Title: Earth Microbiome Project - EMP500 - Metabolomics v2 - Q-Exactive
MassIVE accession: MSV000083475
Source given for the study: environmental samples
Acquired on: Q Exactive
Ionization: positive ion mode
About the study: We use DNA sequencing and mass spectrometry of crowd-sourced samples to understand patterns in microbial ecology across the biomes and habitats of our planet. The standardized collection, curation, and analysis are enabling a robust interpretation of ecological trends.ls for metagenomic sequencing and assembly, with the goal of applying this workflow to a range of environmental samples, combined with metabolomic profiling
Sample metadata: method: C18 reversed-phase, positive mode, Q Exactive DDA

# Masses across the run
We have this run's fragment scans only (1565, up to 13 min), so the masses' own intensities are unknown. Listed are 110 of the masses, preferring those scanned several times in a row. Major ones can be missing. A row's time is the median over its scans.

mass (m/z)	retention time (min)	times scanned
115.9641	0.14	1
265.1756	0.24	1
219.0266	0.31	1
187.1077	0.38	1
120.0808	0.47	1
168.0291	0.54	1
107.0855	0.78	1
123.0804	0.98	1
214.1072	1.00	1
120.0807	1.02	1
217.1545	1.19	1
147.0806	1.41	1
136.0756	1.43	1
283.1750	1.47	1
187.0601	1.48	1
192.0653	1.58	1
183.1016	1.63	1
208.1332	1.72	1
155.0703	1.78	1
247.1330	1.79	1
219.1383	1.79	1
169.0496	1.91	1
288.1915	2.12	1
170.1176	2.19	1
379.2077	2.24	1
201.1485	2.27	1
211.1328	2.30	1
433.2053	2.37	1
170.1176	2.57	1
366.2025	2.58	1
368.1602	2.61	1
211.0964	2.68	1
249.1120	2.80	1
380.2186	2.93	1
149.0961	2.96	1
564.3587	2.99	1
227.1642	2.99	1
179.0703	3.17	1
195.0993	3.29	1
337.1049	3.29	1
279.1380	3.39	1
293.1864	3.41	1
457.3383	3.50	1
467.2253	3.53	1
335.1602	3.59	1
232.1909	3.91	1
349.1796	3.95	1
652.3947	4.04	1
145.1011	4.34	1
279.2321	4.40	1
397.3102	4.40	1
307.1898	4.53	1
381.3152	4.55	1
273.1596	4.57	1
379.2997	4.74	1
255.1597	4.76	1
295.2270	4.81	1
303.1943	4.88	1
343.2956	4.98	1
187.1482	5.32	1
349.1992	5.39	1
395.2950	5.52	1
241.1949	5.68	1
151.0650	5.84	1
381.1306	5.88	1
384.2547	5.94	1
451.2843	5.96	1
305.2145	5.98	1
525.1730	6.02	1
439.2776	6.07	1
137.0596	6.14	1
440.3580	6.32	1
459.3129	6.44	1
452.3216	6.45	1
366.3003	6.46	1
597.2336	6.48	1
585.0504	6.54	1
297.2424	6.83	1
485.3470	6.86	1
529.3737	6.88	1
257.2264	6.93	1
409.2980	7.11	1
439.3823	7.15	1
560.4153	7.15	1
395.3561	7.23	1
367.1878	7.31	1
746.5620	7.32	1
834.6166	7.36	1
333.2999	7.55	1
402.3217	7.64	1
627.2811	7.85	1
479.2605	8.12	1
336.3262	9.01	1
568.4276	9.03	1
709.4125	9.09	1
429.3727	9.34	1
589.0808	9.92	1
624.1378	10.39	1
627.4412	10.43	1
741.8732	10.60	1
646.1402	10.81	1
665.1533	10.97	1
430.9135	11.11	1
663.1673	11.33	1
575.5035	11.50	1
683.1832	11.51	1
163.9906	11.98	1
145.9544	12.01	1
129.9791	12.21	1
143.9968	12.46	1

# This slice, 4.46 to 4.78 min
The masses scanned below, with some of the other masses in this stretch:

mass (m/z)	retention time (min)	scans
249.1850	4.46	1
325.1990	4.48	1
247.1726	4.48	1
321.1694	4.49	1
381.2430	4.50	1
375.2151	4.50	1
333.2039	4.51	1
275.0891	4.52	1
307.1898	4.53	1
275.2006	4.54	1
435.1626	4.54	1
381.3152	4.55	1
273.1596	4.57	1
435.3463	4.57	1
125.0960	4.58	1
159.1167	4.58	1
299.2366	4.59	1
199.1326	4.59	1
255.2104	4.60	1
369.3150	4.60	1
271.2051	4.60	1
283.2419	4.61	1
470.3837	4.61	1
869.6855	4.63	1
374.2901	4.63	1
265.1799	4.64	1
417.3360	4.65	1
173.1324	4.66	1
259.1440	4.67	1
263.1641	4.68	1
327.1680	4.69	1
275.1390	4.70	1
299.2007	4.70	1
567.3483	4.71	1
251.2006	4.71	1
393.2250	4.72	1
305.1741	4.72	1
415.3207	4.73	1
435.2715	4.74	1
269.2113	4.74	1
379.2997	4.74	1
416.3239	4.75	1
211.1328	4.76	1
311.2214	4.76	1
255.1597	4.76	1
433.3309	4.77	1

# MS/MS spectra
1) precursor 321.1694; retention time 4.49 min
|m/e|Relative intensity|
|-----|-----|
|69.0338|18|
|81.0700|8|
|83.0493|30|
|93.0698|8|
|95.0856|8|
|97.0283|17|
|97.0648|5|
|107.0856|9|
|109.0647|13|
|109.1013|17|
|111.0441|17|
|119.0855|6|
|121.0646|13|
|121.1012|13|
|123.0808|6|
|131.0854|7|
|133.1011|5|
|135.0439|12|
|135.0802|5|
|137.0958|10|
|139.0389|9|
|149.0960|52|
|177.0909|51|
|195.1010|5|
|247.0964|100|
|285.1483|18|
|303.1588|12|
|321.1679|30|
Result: Ion formula C18H25O5+; adduct and structure open.
Annotated peaks:
321.1679 C18H25O5+ precursor
303.1588 C18H23O4+ loss of H2O
285.1483 C18H21O3+ loss of 2 H2O
247.0964 C14H15O4+ loss of C4H10O
195.1010 C11H15O3+
177.0909 C11H13O2+
149.0960 C10H13O+
139.0389 C7H7O3+
137.0958 C9H13O+
135.0802 C9H11O+
135.0439 C8H7O2+
133.1011 C10H13+
131.0854 C10H11+
123.0808 C8H11O+
121.1012 C9H13+
121.0646 C8H9O+
119.0855 C9H11+
111.0441 C6H7O2+
109.1013 C8H13+
109.0647 C7H9O+
107.0856 C8H11+
97.0648 C6H9O+
97.0283 C5H5O2+
95.0856 C7H11+
93.0698 C7H9+
83.0493 C5H7O+
81.0700 C6H9+
69.0338 C4H5O+

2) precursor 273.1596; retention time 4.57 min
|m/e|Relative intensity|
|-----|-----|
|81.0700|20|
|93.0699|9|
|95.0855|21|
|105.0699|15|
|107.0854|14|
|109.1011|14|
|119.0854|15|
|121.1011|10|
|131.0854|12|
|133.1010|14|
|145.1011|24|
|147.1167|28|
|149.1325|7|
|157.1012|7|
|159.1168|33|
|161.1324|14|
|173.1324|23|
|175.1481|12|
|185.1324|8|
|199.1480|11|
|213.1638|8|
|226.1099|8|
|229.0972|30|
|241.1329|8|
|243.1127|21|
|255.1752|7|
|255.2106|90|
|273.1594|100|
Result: Ion formula C16H21N2O2+; adduct and structure open. A better scan would help confirm this.
Annotated peaks:
273.1594 C16H21N2O2+ precursor
243.1127 C14H15N2O2+ loss of C2H6
241.1329 C15H17N2O+ loss of CH4O
229.0972 C13H13N2O2+ loss of C3H8
199.1480 C15H19+ loss of CH2N2O2
185.1324 C14H17+ loss of C2H4N2O2
175.1481 C13H19+ loss of C3H2N2O2
173.1324 C13H17+
161.1324 C12H17+
159.1168 C12H15+
157.1012 C12H13+
149.1325 C11H17+
147.1167 C11H15+
145.1011 C11H13+
133.1010 C10H13+
131.0854 C10H11+
121.1011 C9H13+
119.0854 C9H11+
109.1011 C8H13+
107.0854 C8H11+
105.0699 C8H9+
95.0855 C7H11+
93.0699 C7H9+
81.0700 C6H9+

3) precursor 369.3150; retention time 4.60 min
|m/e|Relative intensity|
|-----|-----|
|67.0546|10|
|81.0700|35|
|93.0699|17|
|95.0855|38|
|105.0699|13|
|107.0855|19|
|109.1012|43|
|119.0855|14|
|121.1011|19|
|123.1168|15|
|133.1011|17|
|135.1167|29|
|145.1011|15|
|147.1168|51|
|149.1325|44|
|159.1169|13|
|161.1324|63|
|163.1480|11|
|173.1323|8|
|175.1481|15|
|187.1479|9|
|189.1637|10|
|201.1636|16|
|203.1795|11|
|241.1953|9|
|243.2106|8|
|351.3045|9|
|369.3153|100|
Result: Ion formula C26H41O+; adduct and structure open.
Annotated peaks:
369.3153 C26H41O+ precursor
351.3045 C26H39+ loss of H2O
243.2106 C18H27+
241.1953 C18H25+
203.1795 C15H23+
201.1636 C15H21+
189.1637 C14H21+
187.1479 C14H19+
175.1481 C13H19+
173.1323 C13H17+
163.1480 C12H19+
161.1324 C12H17+
159.1169 C12H15+
149.1325 C11H17+
147.1168 C11H15+
145.1011 C11H13+
135.1167 C10H15+
133.1011 C10H13+
123.1168 C9H15+
121.1011 C9H13+
119.0855 C9H11+
109.1012 C8H13+
107.0855 C8H11+
105.0699 C8H9+
95.0855 C7H11+
93.0699 C7H9+
81.0700 C6H9+
67.0546 C5H7+

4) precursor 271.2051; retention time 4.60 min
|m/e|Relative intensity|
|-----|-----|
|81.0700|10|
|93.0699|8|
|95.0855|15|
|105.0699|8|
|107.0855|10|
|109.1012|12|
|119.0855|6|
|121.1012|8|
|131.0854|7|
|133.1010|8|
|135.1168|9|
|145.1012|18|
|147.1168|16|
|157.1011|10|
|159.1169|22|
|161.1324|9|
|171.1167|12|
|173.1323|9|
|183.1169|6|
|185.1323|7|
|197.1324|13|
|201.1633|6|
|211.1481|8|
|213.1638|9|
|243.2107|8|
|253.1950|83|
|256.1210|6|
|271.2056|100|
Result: Ion formula C19H27O+; adduct and structure open. Likely class: Steroids and steroid derivatives.
Annotated peaks:
271.2056 C19H27O+ precursor
253.1950 C19H25+ loss of H2O
243.2107 C18H27+ loss of CO
213.1638 C16H21+ loss of C3H6O
211.1481 C16H19+ loss of C3H8O
201.1633 C15H21+ loss of C4H6O
197.1324 C15H17+ loss of C4H10O
185.1323 C14H17+ loss of C5H10O
183.1169 C14H15+ loss of C5H12O
173.1323 C13H17+ loss of C6H10O
171.1167 C13H15+
161.1324 C12H17+
159.1169 C12H15+
157.1011 C12H13+
147.1168 C11H15+
145.1012 C11H13+
135.1168 C10H15+
133.1010 C10H13+
131.0854 C10H11+
121.1012 C9H13+
119.0855 C9H11+
109.1012 C8H13+
107.0855 C8H11+
105.0699 C8H9+
95.0855 C7H11+
93.0699 C7H9+
81.0700 C6H9+

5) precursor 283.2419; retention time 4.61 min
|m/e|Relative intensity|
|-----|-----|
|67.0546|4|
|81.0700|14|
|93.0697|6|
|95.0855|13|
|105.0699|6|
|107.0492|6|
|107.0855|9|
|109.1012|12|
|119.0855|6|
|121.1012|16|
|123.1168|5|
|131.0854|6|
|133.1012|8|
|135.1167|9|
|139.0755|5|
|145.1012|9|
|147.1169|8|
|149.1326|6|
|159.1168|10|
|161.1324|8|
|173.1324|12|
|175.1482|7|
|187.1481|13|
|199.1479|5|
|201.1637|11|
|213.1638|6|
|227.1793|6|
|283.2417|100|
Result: Ion formula C21H31+; adduct and structure open.
Annotated peaks:
283.2417 C21H31+ precursor
227.1793 C17H23+ loss of C4H8
213.1638 C16H21+ loss of C5H10
201.1637 C15H21+ loss of C6H10
199.1479 C15H19+ loss of C6H12
187.1481 C14H19+ loss of C7H12
175.1482 C13H19+
173.1324 C13H17+
161.1324 C12H17+
159.1168 C12H15+
149.1326 C11H17+
147.1169 C11H15+
145.1012 C11H13+
135.1167 C10H15+
133.1012 C10H13+
131.0854 C10H11+
123.1168 C9H15+
121.1012 C9H13+
119.0855 C9H11+
109.1012 C8H13+
107.0855 C8H11+
105.0699 C8H9+
95.0855 C7H11+
93.0697 C7H9+
81.0700 C6H9+
67.0546 C5H7+
Ranked candidates for C21H34O2 [M+H-2H2O]+:
C=CC1CCC2C3C(O)CC4CC(O)CCC4(C)C3CCC12C (0.16)
C=CC1CCC2C3CCC4CC(O)CCC4(C)C3CC(O)C12C (0.09)
other (0.75)

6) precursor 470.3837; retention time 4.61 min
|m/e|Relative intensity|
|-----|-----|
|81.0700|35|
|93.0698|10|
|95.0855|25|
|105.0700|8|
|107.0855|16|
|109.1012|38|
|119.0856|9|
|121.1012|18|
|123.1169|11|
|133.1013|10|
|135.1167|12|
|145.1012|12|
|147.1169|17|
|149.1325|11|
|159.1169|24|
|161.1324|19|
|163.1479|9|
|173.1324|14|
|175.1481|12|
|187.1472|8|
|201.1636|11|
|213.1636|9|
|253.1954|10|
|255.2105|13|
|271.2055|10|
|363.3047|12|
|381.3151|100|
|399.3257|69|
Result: Ion formula probably C27H52NO5+.
Annotated peaks:
399.3257 C27H43O2+
381.3151 C27H41O+
255.2105 C19H27+
253.1954 C19H25+
213.1636 C16H21+
201.1636 C15H21+
187.1472 C14H19+
175.1481 C13H19+
173.1324 C13H17+
163.1479 C12H19+
161.1324 C12H17+
159.1169 C12H15+
149.1325 C11H17+
147.1169 C11H15+
145.1012 C11H13+
135.1167 C10H15+
133.1013 C10H13+
123.1169 C9H15+
121.1012 C9H13+
119.0856 C9H11+
109.1012 C8H13+
107.0855 C8H11+
105.0700 C8H9+
95.0855 C7H11+
93.0698 C7H9+
81.0700 C6H9+

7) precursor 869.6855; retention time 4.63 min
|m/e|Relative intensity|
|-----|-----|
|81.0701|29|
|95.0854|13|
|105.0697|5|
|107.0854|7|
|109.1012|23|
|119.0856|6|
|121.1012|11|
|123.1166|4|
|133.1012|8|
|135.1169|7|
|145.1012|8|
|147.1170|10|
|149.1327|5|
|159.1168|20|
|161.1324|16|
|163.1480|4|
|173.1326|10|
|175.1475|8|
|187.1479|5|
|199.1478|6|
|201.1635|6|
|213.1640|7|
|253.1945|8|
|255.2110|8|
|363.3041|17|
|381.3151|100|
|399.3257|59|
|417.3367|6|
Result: Low-mass fragments fit 173.1326 C13H17+, 161.1324 C12H17+, 159.1168 C12H15+, 149.1327 C11H17+, 147.1170 C11H15+, 145.1012 C11H13+, 135.1169 C10H15+, 133.1012 C10H13+, 121.1012 C9H13+, 119.0856 C9H11+, 109.1012 C8H13+, 107.0854 C8H11+, 105.0697 C8H9+, 95.0854 C7H11+, 81.0701 C6H9+.

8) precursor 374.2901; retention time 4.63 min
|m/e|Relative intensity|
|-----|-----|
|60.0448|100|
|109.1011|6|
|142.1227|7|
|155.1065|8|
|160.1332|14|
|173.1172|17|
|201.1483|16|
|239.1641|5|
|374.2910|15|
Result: Ion formula C20H40NO5+; adduct and structure open.
Annotated peaks:
374.2910 C20H40NO5+ precursor
201.1483 C11H21O3+
173.1172 C9H17O3+
160.1332 C8H18NO2+
155.1065 C9H15O2+
142.1227 C8H16NO+
109.1011 C8H13+
60.0448 C2H6NO+

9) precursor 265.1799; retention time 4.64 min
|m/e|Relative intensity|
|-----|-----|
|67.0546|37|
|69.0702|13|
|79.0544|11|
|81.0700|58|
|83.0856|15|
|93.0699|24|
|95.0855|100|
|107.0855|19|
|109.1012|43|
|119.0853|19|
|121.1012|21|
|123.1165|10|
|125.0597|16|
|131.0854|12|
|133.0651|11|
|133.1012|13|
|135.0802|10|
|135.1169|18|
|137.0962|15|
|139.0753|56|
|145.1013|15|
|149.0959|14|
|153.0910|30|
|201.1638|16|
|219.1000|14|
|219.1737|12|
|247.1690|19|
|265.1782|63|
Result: Ion formula C16H25O3+; adduct and structure open.
Annotated peaks:
265.1782 C16H25O3+ precursor
247.1690 C16H23O2+ loss of H2O
219.1737 C15H23O+ loss of CH2O2
201.1638 C15H21+ loss of CH2O2 + H2O
153.0910 C9H13O2+
149.0959 C10H13O+
145.1013 C11H13+
139.0753 C8H11O2+
137.0962 C9H13O+
135.1169 C10H15+
135.0802 C9H11O+
133.1012 C10H13+
133.0651 C9H9O+
131.0854 C10H11+
125.0597 C7H9O2+
123.1165 C9H15+
121.1012 C9H13+
119.0853 C9H11+
109.1012 C8H13+
107.0855 C8H11+
95.0855 C7H11+
93.0699 C7H9+
83.0856 C6H11+
81.0700 C6H9+
79.0544 C6H7+
69.0702 C5H9+
67.0546 C5H7+

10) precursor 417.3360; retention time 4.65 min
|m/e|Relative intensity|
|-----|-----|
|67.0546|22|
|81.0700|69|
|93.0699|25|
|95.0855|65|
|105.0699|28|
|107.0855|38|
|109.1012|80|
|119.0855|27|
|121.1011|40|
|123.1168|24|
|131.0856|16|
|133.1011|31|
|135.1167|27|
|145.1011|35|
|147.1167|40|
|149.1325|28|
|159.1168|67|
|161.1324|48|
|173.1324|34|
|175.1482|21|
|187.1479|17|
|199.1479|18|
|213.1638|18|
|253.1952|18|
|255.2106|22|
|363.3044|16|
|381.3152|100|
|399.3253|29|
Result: Ion formula C27H45O3+; adduct and structure open. Likely class: Steroids and steroid derivatives.
Annotated peaks:
399.3253 C27H43O2+ loss of H2O
381.3152 C27H41O+ loss of 2 H2O
363.3044 C27H39+ loss of 3 H2O
255.2106 C19H27+
213.1638 C16H21+
199.1479 C15H19+
187.1479 C14H19+
175.1482 C13H19+
173.1324 C13H17+
161.1324 C12H17+
159.1168 C12H15+
149.1325 C11H17+
147.1167 C11H15+
145.1011 C11H13+
135.1167 C10H15+
133.1011 C10H13+
131.0856 C10H11+
123.1168 C9H15+
121.1011 C9H13+
119.0855 C9H11+
109.1012 C8H13+
107.0855 C8H11+
105.0699 C8H9+
95.0855 C7H11+
93.0699 C7H9+
81.0700 C6H9+
67.0546 C5H7+

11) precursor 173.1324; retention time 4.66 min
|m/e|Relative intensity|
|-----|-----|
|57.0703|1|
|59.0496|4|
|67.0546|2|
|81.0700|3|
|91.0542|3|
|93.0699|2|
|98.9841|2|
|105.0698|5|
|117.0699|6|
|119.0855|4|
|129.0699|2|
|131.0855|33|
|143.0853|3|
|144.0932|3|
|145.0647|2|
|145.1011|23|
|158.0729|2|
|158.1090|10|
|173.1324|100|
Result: Ion formula C13H17+; adduct and structure open. Possibly formed in the source.
Annotated peaks:
173.1324 C13H17+ precursor
158.1090 C12H14+•
145.1011 C11H13+ loss of C2H4
143.0853 C11H11+ loss of C2H6
131.0855 C10H11+ loss of C3H6
129.0699 C10H9+ loss of C3H8
119.0855 C9H11+ loss of C4H6
117.0699 C9H9+ loss of C4H8
105.0698 C8H9+ loss of C5H8
93.0699 C7H9+ loss of C6H8
91.0542 C7H7+ loss of C6H10
81.0700 C6H9+ loss of C7H8
67.0546 C5H7+
57.0703 C4H9+

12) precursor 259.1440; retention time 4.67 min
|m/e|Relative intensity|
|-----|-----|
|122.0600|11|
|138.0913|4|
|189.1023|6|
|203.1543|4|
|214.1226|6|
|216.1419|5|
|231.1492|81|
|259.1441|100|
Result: Ion formula C15H19N2O2+; adduct and structure open.
Annotated peaks:
259.1441 C15H19N2O2+ precursor
231.1492 C14H19N2O+ loss of CO
214.1226 C14H16NO+ loss of CH3NO
203.1543 C13H19N2+ loss of C2O2
189.1023 C11H13N2O+ loss of C4H6O
138.0913 C8H12NO+
122.0600 C7H8NO+

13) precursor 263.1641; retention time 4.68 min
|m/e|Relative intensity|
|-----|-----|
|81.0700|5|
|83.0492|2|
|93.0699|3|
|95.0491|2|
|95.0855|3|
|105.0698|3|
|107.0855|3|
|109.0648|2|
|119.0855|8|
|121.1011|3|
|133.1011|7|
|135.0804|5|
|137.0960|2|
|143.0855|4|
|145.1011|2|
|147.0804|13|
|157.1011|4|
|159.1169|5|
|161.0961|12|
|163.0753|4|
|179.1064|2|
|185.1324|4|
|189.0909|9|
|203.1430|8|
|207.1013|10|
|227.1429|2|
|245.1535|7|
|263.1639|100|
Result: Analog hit: artemisinin | CC1CCC2C(C)C(=O)OC3OC4(C)CCC1C32OO4 | [M+H-H2O]+ | delta -1.9793 | +CH2 -O. Ion formula C16H23O3+. The formula is firmer than the structure.
Annotated peaks:
263.1639 C16H23O3+ precursor
245.1535 C16H21O2+ loss of H2O
227.1429 C16H19O+ loss of 2 H2O
207.1013 C12H15O3+ loss of C4H8
203.1430 C14H19O+ loss of C2H4O2
189.0909 C12H13O2+ loss of C4H10O
185.1324 C14H17+ loss of C2H6O3
179.1064 C11H15O2+ loss of C5H8O
161.0961 C11H13O+
159.1169 C12H15+
157.1011 C12H13+
147.0804 C10H11O+
145.1011 C11H13+
143.0855 C11H11+
135.0804 C9H11O+
133.1011 C10H13+
121.1011 C9H13+
119.0855 C9H11+
109.0648 C7H9O+
107.0855 C8H11+
105.0698 C8H9+
95.0855 C7H11+
95.0491 C6H7O+
93.0699 C7H9+
81.0700 C6H9+

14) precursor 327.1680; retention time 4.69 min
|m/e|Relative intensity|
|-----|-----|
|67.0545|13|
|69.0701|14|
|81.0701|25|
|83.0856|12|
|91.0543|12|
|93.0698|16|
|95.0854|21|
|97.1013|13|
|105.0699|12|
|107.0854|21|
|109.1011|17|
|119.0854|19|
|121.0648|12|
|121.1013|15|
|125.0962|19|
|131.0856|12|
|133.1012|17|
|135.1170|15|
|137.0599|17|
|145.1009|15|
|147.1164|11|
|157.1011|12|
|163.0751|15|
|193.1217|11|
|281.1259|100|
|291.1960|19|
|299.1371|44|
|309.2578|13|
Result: Neutral losses: C2H4 to 299.1371, C2H6O to 281.1259. Low-mass fragments fit 157.1011 C12H13+, 147.1164 C11H15+, 145.1009 C11H13+, 137.0599 C8H9O2+, 135.1170 C10H15+, 133.1012 C10H13+, 131.0856 C10H11+, 125.0962 C8H13O+, 121.1013 C9H13+, 121.0648 C8H9O+, 119.0854 C9H11+, 109.1011 C8H13+, 107.0854 C8H11+, 105.0699 C8H9+, 97.1013 C7H13+, 95.0854 C7H11+, 93.0698 C7H9+, 91.0543 C7H7+, 83.0856 C6H11+, 81.0701 C6H9+, 69.0701 C5H9+, 67.0545 C5H7+.

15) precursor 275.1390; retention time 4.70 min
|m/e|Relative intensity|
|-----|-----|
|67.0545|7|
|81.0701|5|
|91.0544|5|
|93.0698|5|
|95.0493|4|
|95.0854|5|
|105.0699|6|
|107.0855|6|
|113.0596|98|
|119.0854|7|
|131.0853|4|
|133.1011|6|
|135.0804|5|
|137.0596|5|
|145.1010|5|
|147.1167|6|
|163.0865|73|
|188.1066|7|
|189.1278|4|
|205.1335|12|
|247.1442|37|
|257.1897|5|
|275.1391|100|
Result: Ion C15H19N2O3+, likely [M+H]+ of C15H18N2O3; structure open.
Annotated peaks:
275.1391 C15H19N2O3+ precursor
247.1442 C14H19N2O2+ loss of CO
205.1335 C12H17N2O+ loss of C3H2O2
189.1278 C13H17O+ loss of C2H2N2O2
188.1066 C12H14NO+ loss of C3H5NO2
163.0865 C9H11N2O+
147.1167 C11H15+
145.1010 C11H13+
137.0596 C8H9O2+
135.0804 C9H11O+
133.1011 C10H13+
131.0853 C10H11+
119.0854 C9H11+
113.0596 C6H9O2+
107.0855 C8H11+
105.0699 C8H9+
95.0854 C7H11+
95.0493 C6H7O+
93.0698 C7H9+
91.0544 C7H7+
81.0701 C6H9+
67.0545 C5H7+

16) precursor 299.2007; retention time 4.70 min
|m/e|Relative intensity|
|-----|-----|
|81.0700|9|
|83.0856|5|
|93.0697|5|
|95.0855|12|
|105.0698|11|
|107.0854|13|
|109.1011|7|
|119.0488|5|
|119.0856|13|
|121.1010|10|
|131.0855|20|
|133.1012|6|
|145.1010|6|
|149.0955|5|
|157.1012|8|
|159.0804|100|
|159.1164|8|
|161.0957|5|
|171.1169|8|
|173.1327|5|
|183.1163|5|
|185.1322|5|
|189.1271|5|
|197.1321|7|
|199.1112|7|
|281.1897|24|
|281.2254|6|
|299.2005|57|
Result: Ion formula C20H27O2+; adduct and structure open.
Annotated peaks:
299.2005 C20H27O2+ precursor
281.1897 C20H25O+ loss of H2O
199.1112 C14H15O+
197.1321 C15H17+
189.1271 C13H17O+
185.1322 C14H17+
183.1163 C14H15+
173.1327 C13H17+
171.1169 C13H15+
161.0957 C11H13O+
159.1164 C12H15+
159.0804 C11H11O+
157.1012 C12H13+
149.0955 C10H13O+
145.1010 C11H13+
133.1012 C10H13+
131.0855 C10H11+
121.1010 C9H13+
119.0856 C9H11+
119.0488 C8H7O+
109.1011 C8H13+
107.0854 C8H11+
105.0698 C8H9+
95.0855 C7H11+
93.0697 C7H9+
83.0856 C6H11+
81.0700 C6H9+

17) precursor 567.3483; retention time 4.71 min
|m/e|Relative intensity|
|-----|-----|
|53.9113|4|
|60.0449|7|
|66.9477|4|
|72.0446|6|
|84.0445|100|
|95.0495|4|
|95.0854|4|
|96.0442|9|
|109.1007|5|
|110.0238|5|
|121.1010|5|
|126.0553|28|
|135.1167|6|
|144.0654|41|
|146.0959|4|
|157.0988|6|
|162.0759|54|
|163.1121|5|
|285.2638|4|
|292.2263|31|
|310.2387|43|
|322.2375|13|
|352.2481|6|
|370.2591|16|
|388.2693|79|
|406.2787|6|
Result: Ion C26H51N2O11+, likely [M+H]+ of C26H50N2O11; structure open.
Annotated peaks:
406.2787 C20H40NO7+
388.2693 C20H38NO6+
370.2591 C20H36NO5+
292.2263 C18H30NO2+
163.1121 C11H15O+
162.0759 C6H12NO4+
146.0959 C10H12N+
144.0654 C6H10NO3+
135.1167 C10H15+
126.0553 C6H8NO2+
121.1010 C9H13+
110.0238 C5H4NO2+
109.1007 C8H13+
96.0442 C5H6NO+
95.0854 C7H11+
95.0495 C6H7O+
84.0445 C4H6NO+
72.0446 C3H6NO+
60.0449 C2H6NO+
Ranked candidates for C26H50N2O11 [M+H]+:
CCCCCCCCCCCC(O)CC(=O)NC1C(O)OC(CO)C(OC2OC(CO)C(O)C(O)C2N)C1O (0.18)
other (0.82)

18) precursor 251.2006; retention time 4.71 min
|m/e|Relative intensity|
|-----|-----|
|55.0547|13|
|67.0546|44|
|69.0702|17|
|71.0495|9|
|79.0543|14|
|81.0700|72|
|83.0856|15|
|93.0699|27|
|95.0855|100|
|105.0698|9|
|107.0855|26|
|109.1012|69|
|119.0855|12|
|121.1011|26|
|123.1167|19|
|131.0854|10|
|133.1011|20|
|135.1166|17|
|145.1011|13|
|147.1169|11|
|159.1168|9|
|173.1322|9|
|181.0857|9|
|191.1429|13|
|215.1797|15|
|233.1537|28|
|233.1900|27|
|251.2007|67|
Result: Ion formula C16H27O2+; adduct and structure open. Likely class: Fatty Acyls.
Annotated peaks:
251.2007 C16H27O2+ precursor
233.1900 C16H25O+ loss of H2O
215.1797 C16H23+ loss of 2 H2O
191.1429 C13H19O+ loss of C3H8O
173.1322 C13H17+
147.1169 C11H15+
135.1166 C10H15+
133.1011 C10H13+
131.0854 C10H11+
123.1167 C9H15+
121.1011 C9H13+
119.0855 C9H11+
109.1012 C8H13+
107.0855 C8H11+
105.0698 C8H9+
95.0855 C7H11+
93.0699 C7H9+
83.0856 C6H11+
81.0700 C6H9+
79.0543 C6H7+
71.0495 C4H7O+
69.0702 C5H9+
67.0546 C5H7+
55.0547 C4H7+

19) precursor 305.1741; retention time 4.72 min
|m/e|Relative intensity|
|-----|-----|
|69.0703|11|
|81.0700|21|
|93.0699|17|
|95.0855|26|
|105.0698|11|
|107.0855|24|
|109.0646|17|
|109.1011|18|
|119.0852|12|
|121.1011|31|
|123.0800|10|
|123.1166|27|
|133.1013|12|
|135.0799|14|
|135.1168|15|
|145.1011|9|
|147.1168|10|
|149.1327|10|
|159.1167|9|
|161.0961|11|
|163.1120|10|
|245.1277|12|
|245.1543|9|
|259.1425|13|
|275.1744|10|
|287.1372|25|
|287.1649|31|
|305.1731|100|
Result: Ion formula probably C18H25O4+.
Annotated peaks:
305.1731 C18H25O4+ precursor
287.1649 C18H23O3+ loss of H2O
245.1543 C16H21O2+ loss of C2H4O2
163.1120 C11H15O+
161.0961 C11H13O+
159.1167 C12H15+
149.1327 C11H17+
147.1168 C11H15+
145.1011 C11H13+
135.1168 C10H15+
135.0799 C9H11O+
133.1013 C10H13+
123.1166 C9H15+
123.0800 C8H11O+
121.1011 C9H13+
119.0852 C9H11+
109.1011 C8H13+
109.0646 C7H9O+
107.0855 C8H11+
105.0698 C8H9+
95.0855 C7H11+
93.0699 C7H9+
81.0700 C6H9+
69.0703 C5H9+

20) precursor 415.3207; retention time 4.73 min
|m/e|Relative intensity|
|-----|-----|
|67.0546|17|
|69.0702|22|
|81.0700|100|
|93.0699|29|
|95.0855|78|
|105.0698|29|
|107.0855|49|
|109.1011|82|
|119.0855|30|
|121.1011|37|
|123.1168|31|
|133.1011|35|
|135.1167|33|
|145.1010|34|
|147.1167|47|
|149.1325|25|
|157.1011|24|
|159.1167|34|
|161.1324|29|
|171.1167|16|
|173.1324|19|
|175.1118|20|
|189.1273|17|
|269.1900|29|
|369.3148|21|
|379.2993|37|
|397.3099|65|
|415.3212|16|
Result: Ion formula C27H43O3+; adduct and structure open. Likely class: Steroids and steroid derivatives.
Annotated peaks:
415.3212 C27H43O3+ precursor
397.3099 C27H41O2+ loss of H2O
379.2993 C27H39O+ loss of 2 H2O
369.3148 C26H41O+ loss of CH2O2
269.1900 C19H25O+
189.1273 C13H17O+
175.1118 C12H15O+
173.1324 C13H17+
171.1167 C13H15+
161.1324 C12H17+
159.1167 C12H15+
157.1011 C12H13+
149.1325 C11H17+
147.1167 C11H15+
145.1010 C11H13+
135.1167 C10H15+
133.1011 C10H13+
123.1168 C9H15+
121.1011 C9H13+
119.0855 C9H11+
109.1011 C8H13+
107.0855 C8H11+
105.0698 C8H9+
95.0855 C7H11+
93.0699 C7H9+
81.0700 C6H9+
69.0702 C5H9+
67.0546 C5H7+

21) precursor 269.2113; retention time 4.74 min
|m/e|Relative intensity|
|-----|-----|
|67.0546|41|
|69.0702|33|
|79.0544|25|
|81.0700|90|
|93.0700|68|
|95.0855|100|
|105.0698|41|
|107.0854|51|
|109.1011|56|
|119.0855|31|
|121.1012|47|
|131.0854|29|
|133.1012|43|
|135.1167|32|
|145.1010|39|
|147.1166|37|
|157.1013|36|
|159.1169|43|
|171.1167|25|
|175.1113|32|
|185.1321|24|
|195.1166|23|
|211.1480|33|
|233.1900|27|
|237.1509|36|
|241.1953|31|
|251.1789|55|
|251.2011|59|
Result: Ion formula probably C16H29O3+.
Annotated peaks:
251.2011 C16H27O2+ loss of H2O
233.1900 C16H25O+ loss of 2 H2O
185.1321 C14H17+
171.1167 C13H15+
147.1166 C11H15+
145.1010 C11H13+
135.1167 C10H15+
133.1012 C10H13+
131.0854 C10H11+
121.1012 C9H13+
119.0855 C9H11+
109.1011 C8H13+
107.0854 C8H11+
105.0698 C8H9+
95.0855 C7H11+
93.0700 C7H9+
81.0700 C6H9+
79.0544 C6H7+
69.0702 C5H9+
67.0546 C5H7+

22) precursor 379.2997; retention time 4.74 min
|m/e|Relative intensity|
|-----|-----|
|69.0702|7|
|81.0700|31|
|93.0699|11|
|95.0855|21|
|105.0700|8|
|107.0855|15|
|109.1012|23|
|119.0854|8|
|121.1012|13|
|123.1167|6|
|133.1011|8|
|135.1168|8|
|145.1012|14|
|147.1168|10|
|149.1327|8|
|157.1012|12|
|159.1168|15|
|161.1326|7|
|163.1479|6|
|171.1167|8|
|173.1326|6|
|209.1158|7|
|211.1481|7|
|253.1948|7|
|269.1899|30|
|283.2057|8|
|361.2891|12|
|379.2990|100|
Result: Ion formula probably C27H39O+.
Annotated peaks:
379.2990 C27H39O+ precursor
361.2891 C27H37+ loss of H2O
283.2057 C20H27O+ loss of C7H12
269.1899 C19H25O+
253.1948 C19H25+
211.1481 C16H19+
173.1326 C13H17+
171.1167 C13H15+
163.1479 C12H19+
161.1326 C12H17+
159.1168 C12H15+
157.1012 C12H13+
149.1327 C11H17+
147.1168 C11H15+
145.1012 C11H13+
135.1168 C10H15+
133.1011 C10H13+
123.1167 C9H15+
121.1012 C9H13+
119.0854 C9H11+
109.1012 C8H13+
107.0855 C8H11+
105.0700 C8H9+
95.0855 C7H11+
93.0699 C7H9+
81.0700 C6H9+
69.0702 C5H9+

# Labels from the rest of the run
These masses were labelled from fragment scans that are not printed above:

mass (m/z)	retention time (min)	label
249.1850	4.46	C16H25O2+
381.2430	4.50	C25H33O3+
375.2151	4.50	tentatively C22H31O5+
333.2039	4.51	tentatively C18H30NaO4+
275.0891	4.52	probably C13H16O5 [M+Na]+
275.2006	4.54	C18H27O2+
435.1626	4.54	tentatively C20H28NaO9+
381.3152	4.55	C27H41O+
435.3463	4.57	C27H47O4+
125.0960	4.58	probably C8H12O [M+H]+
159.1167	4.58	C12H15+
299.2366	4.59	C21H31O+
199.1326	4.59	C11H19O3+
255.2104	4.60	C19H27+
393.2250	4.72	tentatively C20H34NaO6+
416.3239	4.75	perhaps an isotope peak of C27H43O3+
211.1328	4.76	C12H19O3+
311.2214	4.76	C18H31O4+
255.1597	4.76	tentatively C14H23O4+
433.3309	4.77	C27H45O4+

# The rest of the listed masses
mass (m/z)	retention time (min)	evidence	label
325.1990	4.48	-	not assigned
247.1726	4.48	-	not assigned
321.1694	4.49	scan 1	C18H25O5+
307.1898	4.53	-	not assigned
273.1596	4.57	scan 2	probably C16H21N2O2+
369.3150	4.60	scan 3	C26H41O+
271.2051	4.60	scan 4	C19H27O+
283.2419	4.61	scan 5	C21H31+
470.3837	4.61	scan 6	tentatively C27H52NO5+
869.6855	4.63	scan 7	not assigned
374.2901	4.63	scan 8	C20H40NO5+
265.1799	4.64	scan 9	C16H25O3+
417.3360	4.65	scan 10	C27H45O3+
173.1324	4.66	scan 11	C13H17+
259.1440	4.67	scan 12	C15H19N2O2+
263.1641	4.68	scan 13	C16H23O3+
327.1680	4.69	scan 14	not assigned
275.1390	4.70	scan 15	probably C15H18N2O3 [M+H]+
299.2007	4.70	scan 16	C20H27O2+
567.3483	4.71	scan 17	probably C26H50N2O11 [M+H]+
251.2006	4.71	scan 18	C16H27O2+
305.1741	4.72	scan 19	tentatively C18H25O4+
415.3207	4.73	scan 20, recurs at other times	C27H43O3+ (perhaps background, or a peak's tail)
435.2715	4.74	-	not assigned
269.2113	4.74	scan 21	tentatively C16H29O3+
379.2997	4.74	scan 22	tentatively C27H39O+